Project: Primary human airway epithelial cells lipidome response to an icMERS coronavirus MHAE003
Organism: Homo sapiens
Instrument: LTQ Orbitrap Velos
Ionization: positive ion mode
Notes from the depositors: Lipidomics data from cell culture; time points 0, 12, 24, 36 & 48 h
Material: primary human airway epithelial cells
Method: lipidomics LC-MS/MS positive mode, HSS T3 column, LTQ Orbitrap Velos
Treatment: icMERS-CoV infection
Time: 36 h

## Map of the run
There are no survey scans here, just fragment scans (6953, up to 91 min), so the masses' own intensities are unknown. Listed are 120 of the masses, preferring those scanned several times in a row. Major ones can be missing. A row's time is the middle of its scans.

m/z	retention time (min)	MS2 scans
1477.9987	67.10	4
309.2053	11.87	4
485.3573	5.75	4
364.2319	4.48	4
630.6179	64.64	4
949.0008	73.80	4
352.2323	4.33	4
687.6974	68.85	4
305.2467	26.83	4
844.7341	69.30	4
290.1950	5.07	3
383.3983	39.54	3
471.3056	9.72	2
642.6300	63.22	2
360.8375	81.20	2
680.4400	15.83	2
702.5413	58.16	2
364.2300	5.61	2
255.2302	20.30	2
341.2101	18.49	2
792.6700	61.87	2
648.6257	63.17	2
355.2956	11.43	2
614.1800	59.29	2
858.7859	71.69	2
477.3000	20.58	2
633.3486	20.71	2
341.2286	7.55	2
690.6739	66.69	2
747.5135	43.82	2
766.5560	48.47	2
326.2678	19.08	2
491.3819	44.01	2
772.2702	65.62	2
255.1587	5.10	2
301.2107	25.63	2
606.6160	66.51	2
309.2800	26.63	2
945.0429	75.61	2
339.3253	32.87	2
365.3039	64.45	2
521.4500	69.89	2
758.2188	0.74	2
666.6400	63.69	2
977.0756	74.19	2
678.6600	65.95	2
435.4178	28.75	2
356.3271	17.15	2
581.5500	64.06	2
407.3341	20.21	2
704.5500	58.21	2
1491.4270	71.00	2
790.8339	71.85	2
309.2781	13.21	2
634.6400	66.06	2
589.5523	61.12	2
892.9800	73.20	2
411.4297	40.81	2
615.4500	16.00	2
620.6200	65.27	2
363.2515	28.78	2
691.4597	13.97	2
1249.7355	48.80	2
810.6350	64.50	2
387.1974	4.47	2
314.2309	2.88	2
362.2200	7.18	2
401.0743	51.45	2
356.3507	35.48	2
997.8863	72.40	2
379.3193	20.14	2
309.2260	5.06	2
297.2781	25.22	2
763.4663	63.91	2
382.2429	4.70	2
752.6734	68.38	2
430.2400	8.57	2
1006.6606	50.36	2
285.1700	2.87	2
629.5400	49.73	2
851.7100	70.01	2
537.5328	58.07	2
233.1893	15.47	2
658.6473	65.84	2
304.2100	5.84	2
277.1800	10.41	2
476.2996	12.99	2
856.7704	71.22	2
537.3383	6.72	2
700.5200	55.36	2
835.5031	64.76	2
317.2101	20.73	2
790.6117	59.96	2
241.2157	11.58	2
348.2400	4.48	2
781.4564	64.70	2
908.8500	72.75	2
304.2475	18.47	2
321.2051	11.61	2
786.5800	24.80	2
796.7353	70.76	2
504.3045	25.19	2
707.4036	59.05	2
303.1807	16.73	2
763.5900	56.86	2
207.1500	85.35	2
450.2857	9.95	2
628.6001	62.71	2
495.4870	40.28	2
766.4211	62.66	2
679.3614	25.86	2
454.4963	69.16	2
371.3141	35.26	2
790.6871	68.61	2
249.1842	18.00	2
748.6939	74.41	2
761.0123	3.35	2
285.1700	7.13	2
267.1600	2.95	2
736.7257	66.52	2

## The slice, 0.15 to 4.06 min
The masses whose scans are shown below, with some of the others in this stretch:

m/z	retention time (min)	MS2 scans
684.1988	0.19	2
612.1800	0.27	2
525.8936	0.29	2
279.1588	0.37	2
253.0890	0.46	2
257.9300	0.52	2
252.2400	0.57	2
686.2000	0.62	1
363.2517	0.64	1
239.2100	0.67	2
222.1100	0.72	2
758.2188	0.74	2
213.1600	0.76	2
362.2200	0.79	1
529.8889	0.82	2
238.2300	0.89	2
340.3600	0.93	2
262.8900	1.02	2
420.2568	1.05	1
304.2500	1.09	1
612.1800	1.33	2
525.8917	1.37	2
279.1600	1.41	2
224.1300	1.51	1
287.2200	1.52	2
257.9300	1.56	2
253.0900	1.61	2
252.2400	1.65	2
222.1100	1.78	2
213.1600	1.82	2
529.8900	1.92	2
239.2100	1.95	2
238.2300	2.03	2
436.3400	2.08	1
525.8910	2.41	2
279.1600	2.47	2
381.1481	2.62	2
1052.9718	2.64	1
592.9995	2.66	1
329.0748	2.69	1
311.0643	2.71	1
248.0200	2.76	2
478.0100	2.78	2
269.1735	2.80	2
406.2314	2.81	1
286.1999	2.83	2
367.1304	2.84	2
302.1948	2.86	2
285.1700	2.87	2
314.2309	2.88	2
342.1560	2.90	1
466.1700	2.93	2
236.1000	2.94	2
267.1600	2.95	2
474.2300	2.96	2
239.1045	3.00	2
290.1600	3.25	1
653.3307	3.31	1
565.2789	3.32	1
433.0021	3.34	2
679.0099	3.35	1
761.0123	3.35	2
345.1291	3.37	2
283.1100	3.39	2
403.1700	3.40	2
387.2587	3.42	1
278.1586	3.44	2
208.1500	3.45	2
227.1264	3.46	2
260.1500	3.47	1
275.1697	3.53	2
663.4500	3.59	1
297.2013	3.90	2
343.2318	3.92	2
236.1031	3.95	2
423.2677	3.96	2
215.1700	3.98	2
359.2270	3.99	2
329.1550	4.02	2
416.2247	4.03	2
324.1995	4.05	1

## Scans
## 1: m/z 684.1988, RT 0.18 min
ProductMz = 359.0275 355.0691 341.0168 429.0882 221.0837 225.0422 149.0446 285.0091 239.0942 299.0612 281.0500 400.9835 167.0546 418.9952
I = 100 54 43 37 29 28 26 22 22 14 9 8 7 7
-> Reads as siloxane background ion. Estimated probability 0.95.

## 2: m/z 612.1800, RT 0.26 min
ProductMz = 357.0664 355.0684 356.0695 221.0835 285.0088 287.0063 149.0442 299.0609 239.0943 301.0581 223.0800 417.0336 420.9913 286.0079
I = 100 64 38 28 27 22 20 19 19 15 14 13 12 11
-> Reads as siloxane background ion. A better scan would help confirm this. Estimated probability 0.88.

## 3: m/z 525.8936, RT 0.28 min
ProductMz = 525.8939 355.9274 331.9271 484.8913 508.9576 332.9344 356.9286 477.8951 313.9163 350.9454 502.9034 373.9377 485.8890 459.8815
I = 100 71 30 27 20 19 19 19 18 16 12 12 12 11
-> Reads as inorganic or metal-containing ion. Estimated probability 0.80.

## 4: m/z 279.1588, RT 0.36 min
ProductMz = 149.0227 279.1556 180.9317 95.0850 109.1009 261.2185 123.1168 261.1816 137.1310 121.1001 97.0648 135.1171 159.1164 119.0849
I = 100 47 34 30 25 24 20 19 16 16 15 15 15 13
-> Likely formula C16H22O4 ([M+H]+, ion C16H23O4+). Estimated probability 0.79. Class: Benzene and substituted derivatives.
Possible structures for C16H22O4 [M+H]+ (probability):
- Dibutyl phthalate, CCCCOC(=O)c1ccccc1C(=O)OCCCC 0.12
- something else 0.88
Assigned peaks:
- 95.0850: C7H11+
- 97.0648: C6H9O+
- 109.1009: C8H13+
- 119.0849: C9H11+
- 121.1001: C9H13+
- 123.1168: C9H15+
- 135.1171: C10H15+
- 149.0227: C8H5O3+
- 159.1164: C12H15+
- 279.1556: C16H23O4+ (precursor)

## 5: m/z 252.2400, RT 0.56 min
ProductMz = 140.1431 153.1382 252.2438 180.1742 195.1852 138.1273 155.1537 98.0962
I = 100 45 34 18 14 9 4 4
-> Likely formula C15H29N3 ([M+H]+, ion C15H30N3+). Estimated probability 0.76.
Assigned peaks:
- 138.1273: C9H16N+
- 140.1431: C9H18N+
- 153.1382: C9H17N2+
- 155.1537: C9H19N2+
- 180.1742: C12H22N+
- 195.1852: C12H23N2+
- 252.2438: C15H30N3+ (precursor)

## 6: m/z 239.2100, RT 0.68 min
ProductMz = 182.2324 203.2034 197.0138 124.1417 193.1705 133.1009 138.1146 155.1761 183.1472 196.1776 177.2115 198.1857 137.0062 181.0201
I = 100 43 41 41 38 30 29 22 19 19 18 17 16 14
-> The ion is C14H27N2O+. A better scan would help confirm this. Some main peaks are unassigned, so the spectrum may be mixed.

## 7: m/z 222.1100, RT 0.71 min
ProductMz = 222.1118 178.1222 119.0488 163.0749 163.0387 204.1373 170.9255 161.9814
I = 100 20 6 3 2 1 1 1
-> Likely formula C12H15NO3 ([M+H]+, ion C12H16NO3+). Estimated probability 0.87.
Assigned peaks:
- 119.0488: C8H7O+
- 163.0387: C9H7O3+
- 163.0749: C10H11O2+
- 178.1222: C11H16NO+
- 222.1118: C12H16NO3+ (precursor)

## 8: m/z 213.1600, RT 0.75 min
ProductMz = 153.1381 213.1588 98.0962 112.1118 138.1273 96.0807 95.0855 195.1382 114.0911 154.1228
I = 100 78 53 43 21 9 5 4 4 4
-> Likely formula C11H20N2O2 ([M+H]+, ion C11H21N2O2+). Estimated probability 0.89.
Assigned peaks:
- 95.0855: C7H11+
- 96.0807: C6H10N+
- 98.0962: C6H12N+
- 112.1118: C7H14N+
- 114.0911: C6H12NO+
- 138.1273: C9H16N+
- 153.1381: C9H17N2+
- 213.1588: C11H21N2O2+ (precursor)

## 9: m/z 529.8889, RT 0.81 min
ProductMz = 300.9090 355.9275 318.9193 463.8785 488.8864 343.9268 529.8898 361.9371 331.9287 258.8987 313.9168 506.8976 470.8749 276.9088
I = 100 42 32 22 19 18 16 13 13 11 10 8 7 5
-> Reads as inorganic or metal-containing ion. Estimated probability 0.80.

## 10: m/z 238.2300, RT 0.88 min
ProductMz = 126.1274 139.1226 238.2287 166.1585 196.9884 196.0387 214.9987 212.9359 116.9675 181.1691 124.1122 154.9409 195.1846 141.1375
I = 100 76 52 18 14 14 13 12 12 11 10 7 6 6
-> No formula scored well. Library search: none.

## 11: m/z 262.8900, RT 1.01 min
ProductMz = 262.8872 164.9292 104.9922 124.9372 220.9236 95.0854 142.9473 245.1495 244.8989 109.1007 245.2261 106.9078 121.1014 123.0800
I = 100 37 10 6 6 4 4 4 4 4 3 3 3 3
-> No formula scored well. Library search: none.

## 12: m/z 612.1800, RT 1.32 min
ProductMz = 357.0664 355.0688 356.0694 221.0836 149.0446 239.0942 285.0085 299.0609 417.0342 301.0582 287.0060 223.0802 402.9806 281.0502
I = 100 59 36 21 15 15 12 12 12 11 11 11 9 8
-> Reads as siloxane background ion. A better scan would help confirm this. Estimated probability 0.84.

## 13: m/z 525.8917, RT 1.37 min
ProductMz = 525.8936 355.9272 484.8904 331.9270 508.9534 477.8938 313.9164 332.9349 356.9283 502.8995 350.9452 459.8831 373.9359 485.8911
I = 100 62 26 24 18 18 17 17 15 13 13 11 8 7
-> Reads as inorganic or metal-containing ion. Estimated probability 0.80.

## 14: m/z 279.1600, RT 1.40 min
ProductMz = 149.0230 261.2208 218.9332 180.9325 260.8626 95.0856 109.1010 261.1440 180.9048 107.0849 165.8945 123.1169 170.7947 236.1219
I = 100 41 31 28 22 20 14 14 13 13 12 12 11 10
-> Fragments with one fitting formula: 123.1169 C9H15+, 109.1010 C8H13+, 107.0849 C8H11+, 95.0856 C7H11+. No formula scored well. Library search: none.

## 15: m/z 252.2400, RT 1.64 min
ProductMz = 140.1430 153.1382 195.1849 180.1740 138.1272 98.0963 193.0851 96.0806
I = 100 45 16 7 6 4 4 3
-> No formula scored well. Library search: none.

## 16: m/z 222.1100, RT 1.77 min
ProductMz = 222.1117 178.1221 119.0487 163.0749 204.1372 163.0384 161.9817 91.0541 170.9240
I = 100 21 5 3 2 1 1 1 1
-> Likely formula C12H15NO3 ([M+H]+, ion C12H16NO3+). Estimated probability 0.87.
Assigned peaks:
- 119.0487: C8H7O+
- 163.0384: C9H7O3+
- 163.0749: C10H11O2+
- 178.1221: C11H16NO+
- 222.1117: C12H16NO3+ (precursor)

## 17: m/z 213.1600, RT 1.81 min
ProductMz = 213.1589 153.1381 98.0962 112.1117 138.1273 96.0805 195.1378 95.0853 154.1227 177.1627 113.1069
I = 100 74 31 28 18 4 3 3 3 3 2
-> Likely formula C11H20N2O2 ([M+H]+, ion C11H21N2O2+). Estimated probability 0.89.
Assigned peaks:
- 95.0853: C7H11+
- 96.0805: C6H10N+
- 98.0962: C6H12N+
- 112.1117: C7H14N+
- 138.1273: C9H16N+
- 153.1381: C9H17N2+
- 213.1589: C11H21N2O2+ (precursor)

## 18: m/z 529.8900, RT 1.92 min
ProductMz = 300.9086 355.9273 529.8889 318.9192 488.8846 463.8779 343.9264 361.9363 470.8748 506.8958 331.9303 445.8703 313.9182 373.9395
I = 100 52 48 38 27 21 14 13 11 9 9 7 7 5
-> Reads as inorganic or metal-containing ion. Estimated probability 0.80.

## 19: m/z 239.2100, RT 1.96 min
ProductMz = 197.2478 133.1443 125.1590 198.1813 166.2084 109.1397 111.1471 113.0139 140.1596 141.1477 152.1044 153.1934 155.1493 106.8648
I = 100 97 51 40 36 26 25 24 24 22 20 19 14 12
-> The ion is C14H27N2O+. A better scan would help confirm this. Some main peaks are unassigned, so the spectrum may be mixed.

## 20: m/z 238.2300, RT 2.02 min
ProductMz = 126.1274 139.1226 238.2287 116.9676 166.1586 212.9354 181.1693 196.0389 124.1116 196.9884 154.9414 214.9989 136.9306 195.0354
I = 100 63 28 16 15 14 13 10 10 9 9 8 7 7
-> No formula scored well. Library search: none.

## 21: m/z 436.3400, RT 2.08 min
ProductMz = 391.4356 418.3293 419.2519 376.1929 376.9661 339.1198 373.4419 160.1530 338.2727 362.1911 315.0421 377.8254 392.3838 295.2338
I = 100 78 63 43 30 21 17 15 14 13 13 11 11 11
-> Ion formula probably C26H46NO4+. Some main peaks are unassigned, so the spectrum may be mixed.

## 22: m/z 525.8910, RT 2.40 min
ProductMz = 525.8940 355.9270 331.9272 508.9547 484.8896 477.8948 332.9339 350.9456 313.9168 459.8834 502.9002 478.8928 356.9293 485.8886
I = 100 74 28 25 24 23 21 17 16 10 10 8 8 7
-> Reads as inorganic or metal-containing ion. Estimated probability 0.80.

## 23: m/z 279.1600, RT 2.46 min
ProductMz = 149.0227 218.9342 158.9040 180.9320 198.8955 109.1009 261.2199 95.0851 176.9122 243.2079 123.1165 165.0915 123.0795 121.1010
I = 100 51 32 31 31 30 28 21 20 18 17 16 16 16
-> Fragments with one fitting formula: 123.1165 C9H15+, 121.1010 C9H13+, 109.1009 C8H13+, 95.0851 C7H11+. No formula scored well. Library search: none.

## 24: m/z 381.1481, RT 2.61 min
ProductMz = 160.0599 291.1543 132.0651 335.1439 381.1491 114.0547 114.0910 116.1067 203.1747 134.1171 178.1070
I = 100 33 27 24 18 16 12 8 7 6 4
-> [M+H]+ of C14H24N2O10; best candidate, uncertain: EGTA, O=C(O)CN(CCOCCOCCN(CC(=O)O)CC(=O)O)CC(=O)O. Estimated probability 0.64. Class: Carboxylic acids and derivatives.
Possible structures for C14H24N2O10 [M+H]+ (probability):
- EGTA, O=C(O)CN(CCOCCOCCN(CC(=O)O)CC(=O)O)CC(=O)O 0.64
- O=COCN(CCOCCOCCN(CC(=O)O)CC(=O)O)COC=O 0.06
- CCN(CC(=O)O)C(OCCOC(C(=O)O)N(CC)CC(=O)O)C(=O)O 0.04
- CC(OCCN(CC(=O)O)CC(=O)O)OCCN(CC(=O)O)CC(=O)O 0.04
- C=C(OO)N(CCOCCOCCN(CC(=O)O)CC(=O)O)C(=C)OO 0.03
- something else 0.19
Assigned peaks:
- 114.0547: C5H8NO2+
- 114.0910: C6H12NO+
- 116.1067: C6H14NO+
- 132.0651: C5H10NO3+
- 134.1171: C6H16NO2+
- 160.0599: C6H10NO4+
- 203.1747: C10H23N2O2+
- 291.1543: C12H23N2O6+
- 335.1439: C13H23N2O8+
- 381.1491: C14H25N2O10+ (precursor)

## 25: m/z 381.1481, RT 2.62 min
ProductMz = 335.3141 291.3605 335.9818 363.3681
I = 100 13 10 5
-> The ion is C14H25N2O10+. A better scan would help confirm this. Some main peaks are unassigned, so the spectrum may be mixed.

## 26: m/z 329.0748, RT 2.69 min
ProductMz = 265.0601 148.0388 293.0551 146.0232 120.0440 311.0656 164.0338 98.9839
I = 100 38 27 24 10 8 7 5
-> Likely 2-[[2-(2-carboxyanilino)-2-oxoacetyl]amino]benzoic acid, O=C(Nc1ccccc1C(=O)O)C(=O)Nc1ccccc1C(=O)O (C16H12N2O6, [M+H]+). Estimated probability 0.72. Class: Benzene and substituted derivatives.
Possible structures for C16H12N2O6 [M+H]+ (probability):
- 2-[[2-(2-carboxyanilino)-2-oxoacetyl]amino]benzoic acid, O=C(Nc1ccccc1C(=O)O)C(=O)Nc1ccccc1C(=O)O 0.72
- something else 0.28
Assigned peaks:
- 120.0440: C7H6NO+
- 148.0388: C8H6NO2+
- 164.0338: C8H6NO3+
- 265.0601: C15H9N2O3+
- 293.0551: C16H9N2O4+
- 311.0656: C16H11N2O5+

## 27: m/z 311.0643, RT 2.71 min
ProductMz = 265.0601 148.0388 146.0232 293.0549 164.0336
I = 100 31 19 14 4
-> Elutes with scan 26, and the two masses fit one molecule, C16H12N2O6, as [M+H]+ there and [M+H-H2O]+ here. So this ion is probably C16H11N2O5+.
Possible structures for C16H10N2O5 [M+H]+ (probability):
- O=c1oc2ccccc2nc1C=C(O)c1ccc([N+](=O)[O-])cc1 0.12
- 1-(1,3-benzodioxol-5-yl)-4-oxocinnoline-3-carboxylic acid, O=C(O)c1nn(-c2ccc3c(c2)OCO3)c2ccccc2c1=O 0.03
- 4-hydroxy-3-(3-nitroanilino)naphthalene-1,2-dione, O=C1C(=O)c2ccccc2C(O)=C1Nc1cccc([N+](=O)[O-])c1 0.03
- something else 0.82
Assigned peaks:
- 148.0388: C8H6NO2+
- 164.0336: C8H6NO3+
- 265.0601: C15H9N2O3+
- 293.0549: C16H9N2O4+

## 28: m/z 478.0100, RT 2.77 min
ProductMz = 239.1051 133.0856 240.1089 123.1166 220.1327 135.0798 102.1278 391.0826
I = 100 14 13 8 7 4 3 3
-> Fragments with one fitting formula: 133.0856 C6H13O3+, 123.1166 C9H15+. No formula scored well. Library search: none.

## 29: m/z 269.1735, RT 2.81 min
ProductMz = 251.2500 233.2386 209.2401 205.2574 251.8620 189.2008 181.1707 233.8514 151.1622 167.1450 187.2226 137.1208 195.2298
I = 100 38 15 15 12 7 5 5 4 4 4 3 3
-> The ion is C15H25O4+. A better scan would help confirm this. Some main peaks are unassigned, so the spectrum may be mixed.

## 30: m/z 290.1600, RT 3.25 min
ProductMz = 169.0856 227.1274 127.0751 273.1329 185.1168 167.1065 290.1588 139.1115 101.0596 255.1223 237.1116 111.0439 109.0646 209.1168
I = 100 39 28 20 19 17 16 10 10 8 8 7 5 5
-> Likely formula C13H20O6 ([M+NH4]+, ion C13H24NO6+). Estimated probability 0.92.
Possible structures for C13H20O6 [M+NH4]+ (probability):
- 6,8-dioxotridecanedioic acid, O=C(O)CCCCC(=O)CC(=O)CCCCC(=O)O 0.05
- CCC1CC(=O)OC(C)CC(=O)OC(C)CC(=O)O1 0.03
- CC(C)(CC(=O)CC(=O)CC(C)(C)C(=O)O)C(=O)O (in silico) 0.03
- something else 0.89
Assigned peaks:
- 101.0596: C5H9O2+
- 109.0646: C7H9O+
- 111.0439: C6H7O2+
- 127.0751: C7H11O2+
- 139.1115: C9H15O+
- 167.1065: C10H15O2+
- 169.0856: C9H13O3+
- 185.1168: C10H17O3+
- 209.1168: C12H17O3+
- 227.1274: C12H19O4+
- 237.1116: C13H17O4+
- 255.1223: C13H19O5+
- 273.1329: C13H21O6+
- 290.1588: C13H24NO6+ (precursor)

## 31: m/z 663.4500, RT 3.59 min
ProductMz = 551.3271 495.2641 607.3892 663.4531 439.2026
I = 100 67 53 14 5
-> Likely Tris(2,4-di-tert-butylphenyl)phosphate, CC(C)(C)c1ccc(OP(=O)(Oc2ccc(C(C)(C)C)cc2C(C)(C)C)Oc2ccc(C(C)(C)C)cc2C(C)(C)C)c(C(C)(C)C)c1 (C42H63O4P, [M+H]+). Estimated probability 0.80. Class: Organic phosphoric acids and derivatives.
Possible structures for C42H63O4P [M+H]+ (probability):
- Tris(2,4-di-tert-butylphenyl)phosphate, CC(C)(C)c1ccc(OP(=O)(Oc2ccc(C(C)(C)C)cc2C(C)(C)C)Oc2ccc(C(C)(C)C)cc2C(C)(C)C)c(C(C)(C)C)c1 0.80
- tris(3,5-ditert-butylphenyl) phosphate, CC(C)(C)c1cc(OP(=O)(Oc2cc(C(C)(C)C)cc(C(C)(C)C)c2)Oc2cc(C(C)(C)C)cc(C(C)(C)C)c2)cc(C(C)(C)C)c1 0.04
- something else 0.16
Assigned peaks:
- 439.2026: C26H32O4P+
- 495.2641: C30H40O4P+
- 551.3271: C34H48O4P+
- 607.3892: C38H56O4P+
- 663.4531: C42H64O4P+ (precursor)

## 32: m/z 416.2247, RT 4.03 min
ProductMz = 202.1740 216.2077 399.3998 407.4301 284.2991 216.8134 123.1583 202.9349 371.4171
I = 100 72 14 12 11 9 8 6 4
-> Ion formula probably C20H34NO8+. A better scan would help confirm this. Some main peaks are unassigned, so the spectrum may be mixed.

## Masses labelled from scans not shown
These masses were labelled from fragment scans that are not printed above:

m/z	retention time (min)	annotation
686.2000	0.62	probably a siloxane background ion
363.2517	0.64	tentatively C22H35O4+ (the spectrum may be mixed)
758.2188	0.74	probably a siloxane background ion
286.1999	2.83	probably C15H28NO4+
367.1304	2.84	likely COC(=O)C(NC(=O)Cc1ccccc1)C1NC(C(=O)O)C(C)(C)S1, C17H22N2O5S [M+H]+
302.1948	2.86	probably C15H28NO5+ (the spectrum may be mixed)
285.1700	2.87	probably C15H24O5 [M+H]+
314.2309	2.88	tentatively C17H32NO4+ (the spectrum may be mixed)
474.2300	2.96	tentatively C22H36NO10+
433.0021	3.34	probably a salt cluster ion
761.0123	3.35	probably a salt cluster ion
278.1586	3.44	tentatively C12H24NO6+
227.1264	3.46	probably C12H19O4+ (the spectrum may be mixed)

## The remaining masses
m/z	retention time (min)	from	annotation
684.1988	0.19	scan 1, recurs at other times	probably a siloxane background ion (perhaps background, or a peak's tail)
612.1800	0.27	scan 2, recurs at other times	probably a siloxane background ion (perhaps background, or a peak's tail)
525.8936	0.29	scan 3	probably an inorganic or metal-containing ion
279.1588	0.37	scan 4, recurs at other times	probably C16H22O4 [M+H]+ (perhaps background, or a peak's tail)
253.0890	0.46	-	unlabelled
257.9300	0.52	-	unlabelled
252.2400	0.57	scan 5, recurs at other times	probably C15H29N3 [M+H]+ (perhaps background, or a peak's tail)
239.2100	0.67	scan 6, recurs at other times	probably C14H27N2O+ (the spectrum may be mixed) (perhaps background, or a peak's tail)
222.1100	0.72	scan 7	probably C12H15NO3 [M+H]+
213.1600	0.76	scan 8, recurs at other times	probably C11H20N2O2 [M+H]+ (perhaps background, or a peak's tail)
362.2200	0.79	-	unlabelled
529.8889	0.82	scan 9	probably an inorganic or metal-containing ion
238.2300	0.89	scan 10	unlabelled
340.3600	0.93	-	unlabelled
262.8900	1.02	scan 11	unlabelled
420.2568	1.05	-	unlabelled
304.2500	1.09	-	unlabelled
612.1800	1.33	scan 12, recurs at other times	probably a siloxane background ion (perhaps background, or a peak's tail)
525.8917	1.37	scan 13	probably an inorganic or metal-containing ion
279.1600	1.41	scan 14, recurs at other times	unlabelled (perhaps background, or a peak's tail)
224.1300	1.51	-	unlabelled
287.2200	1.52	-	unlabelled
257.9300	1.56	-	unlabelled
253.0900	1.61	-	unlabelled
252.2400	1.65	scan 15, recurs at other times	unlabelled (perhaps background, or a peak's tail)
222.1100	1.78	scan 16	probably C12H15NO3 [M+H]+
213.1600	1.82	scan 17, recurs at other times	probably C11H20N2O2 [M+H]+ (perhaps background, or a peak's tail)
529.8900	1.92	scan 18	probably an inorganic or metal-containing ion
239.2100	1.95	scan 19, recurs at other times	probably C14H27N2O+ (the spectrum may be mixed) (perhaps background, or a peak's tail)
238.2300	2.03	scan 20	unlabelled
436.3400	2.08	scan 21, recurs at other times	tentatively C26H46NO4+ (the spectrum may be mixed) (perhaps background, or a peak's tail)
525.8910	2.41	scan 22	probably an inorganic or metal-containing ion
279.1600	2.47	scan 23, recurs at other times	unlabelled (perhaps background, or a peak's tail)
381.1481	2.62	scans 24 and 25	tentatively EGTA, C14H24N2O10 [M+H]+, usually a lab contaminant
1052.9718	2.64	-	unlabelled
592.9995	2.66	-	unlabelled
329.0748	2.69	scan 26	likely 2-[[2-(2-carboxyanilino)-2-oxoacetyl]amino]benzoic acid, C16H12N2O6 [M+H]+
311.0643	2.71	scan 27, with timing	probably [M+H-H2O]+ of the molecule that gives 329.0748 (C16H12N2O6)
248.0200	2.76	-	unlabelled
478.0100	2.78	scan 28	unlabelled
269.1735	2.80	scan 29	probably C15H25O4+ (the spectrum may be mixed)
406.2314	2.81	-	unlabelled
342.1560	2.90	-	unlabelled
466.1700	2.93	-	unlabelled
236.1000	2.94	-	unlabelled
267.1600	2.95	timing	probably [M+H-H2O]+ of the molecule that gives 285.1700 (C15H24O5)
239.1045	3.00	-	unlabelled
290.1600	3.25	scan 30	probably C13H20O6 [M+NH4]+
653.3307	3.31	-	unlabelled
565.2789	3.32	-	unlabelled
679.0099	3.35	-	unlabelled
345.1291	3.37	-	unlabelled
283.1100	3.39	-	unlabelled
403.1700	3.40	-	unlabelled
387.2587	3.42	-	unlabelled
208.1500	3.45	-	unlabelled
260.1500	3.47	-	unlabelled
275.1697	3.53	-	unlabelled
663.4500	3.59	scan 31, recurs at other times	likely Tris(2,4-di-tert-butylphenyl)phosphate, C42H63O4P [M+H]+, usually a lab contaminant (perhaps background, or a peak's tail)
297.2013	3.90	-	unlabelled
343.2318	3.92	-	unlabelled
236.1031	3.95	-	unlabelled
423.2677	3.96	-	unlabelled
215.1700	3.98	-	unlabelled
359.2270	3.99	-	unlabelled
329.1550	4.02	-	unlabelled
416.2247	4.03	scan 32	tentatively C20H34NO8+ (the spectrum may be mixed)
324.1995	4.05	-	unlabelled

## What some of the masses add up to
- At 2.69 min, 2 masses probably come from one molecule, likely 2-[[2-(2-carboxyanilino)-2-oxoacetyl]amino]benzoic acid (C16H12N2O6): 329.0748 [M+H]+ and 311.0643 [M+H-H2O]+.
- At 2.87 min, 2 masses probably come from one molecule, C15H24O5: 285.1700 [M+H]+ and 267.1600 [M+H-H2O]+.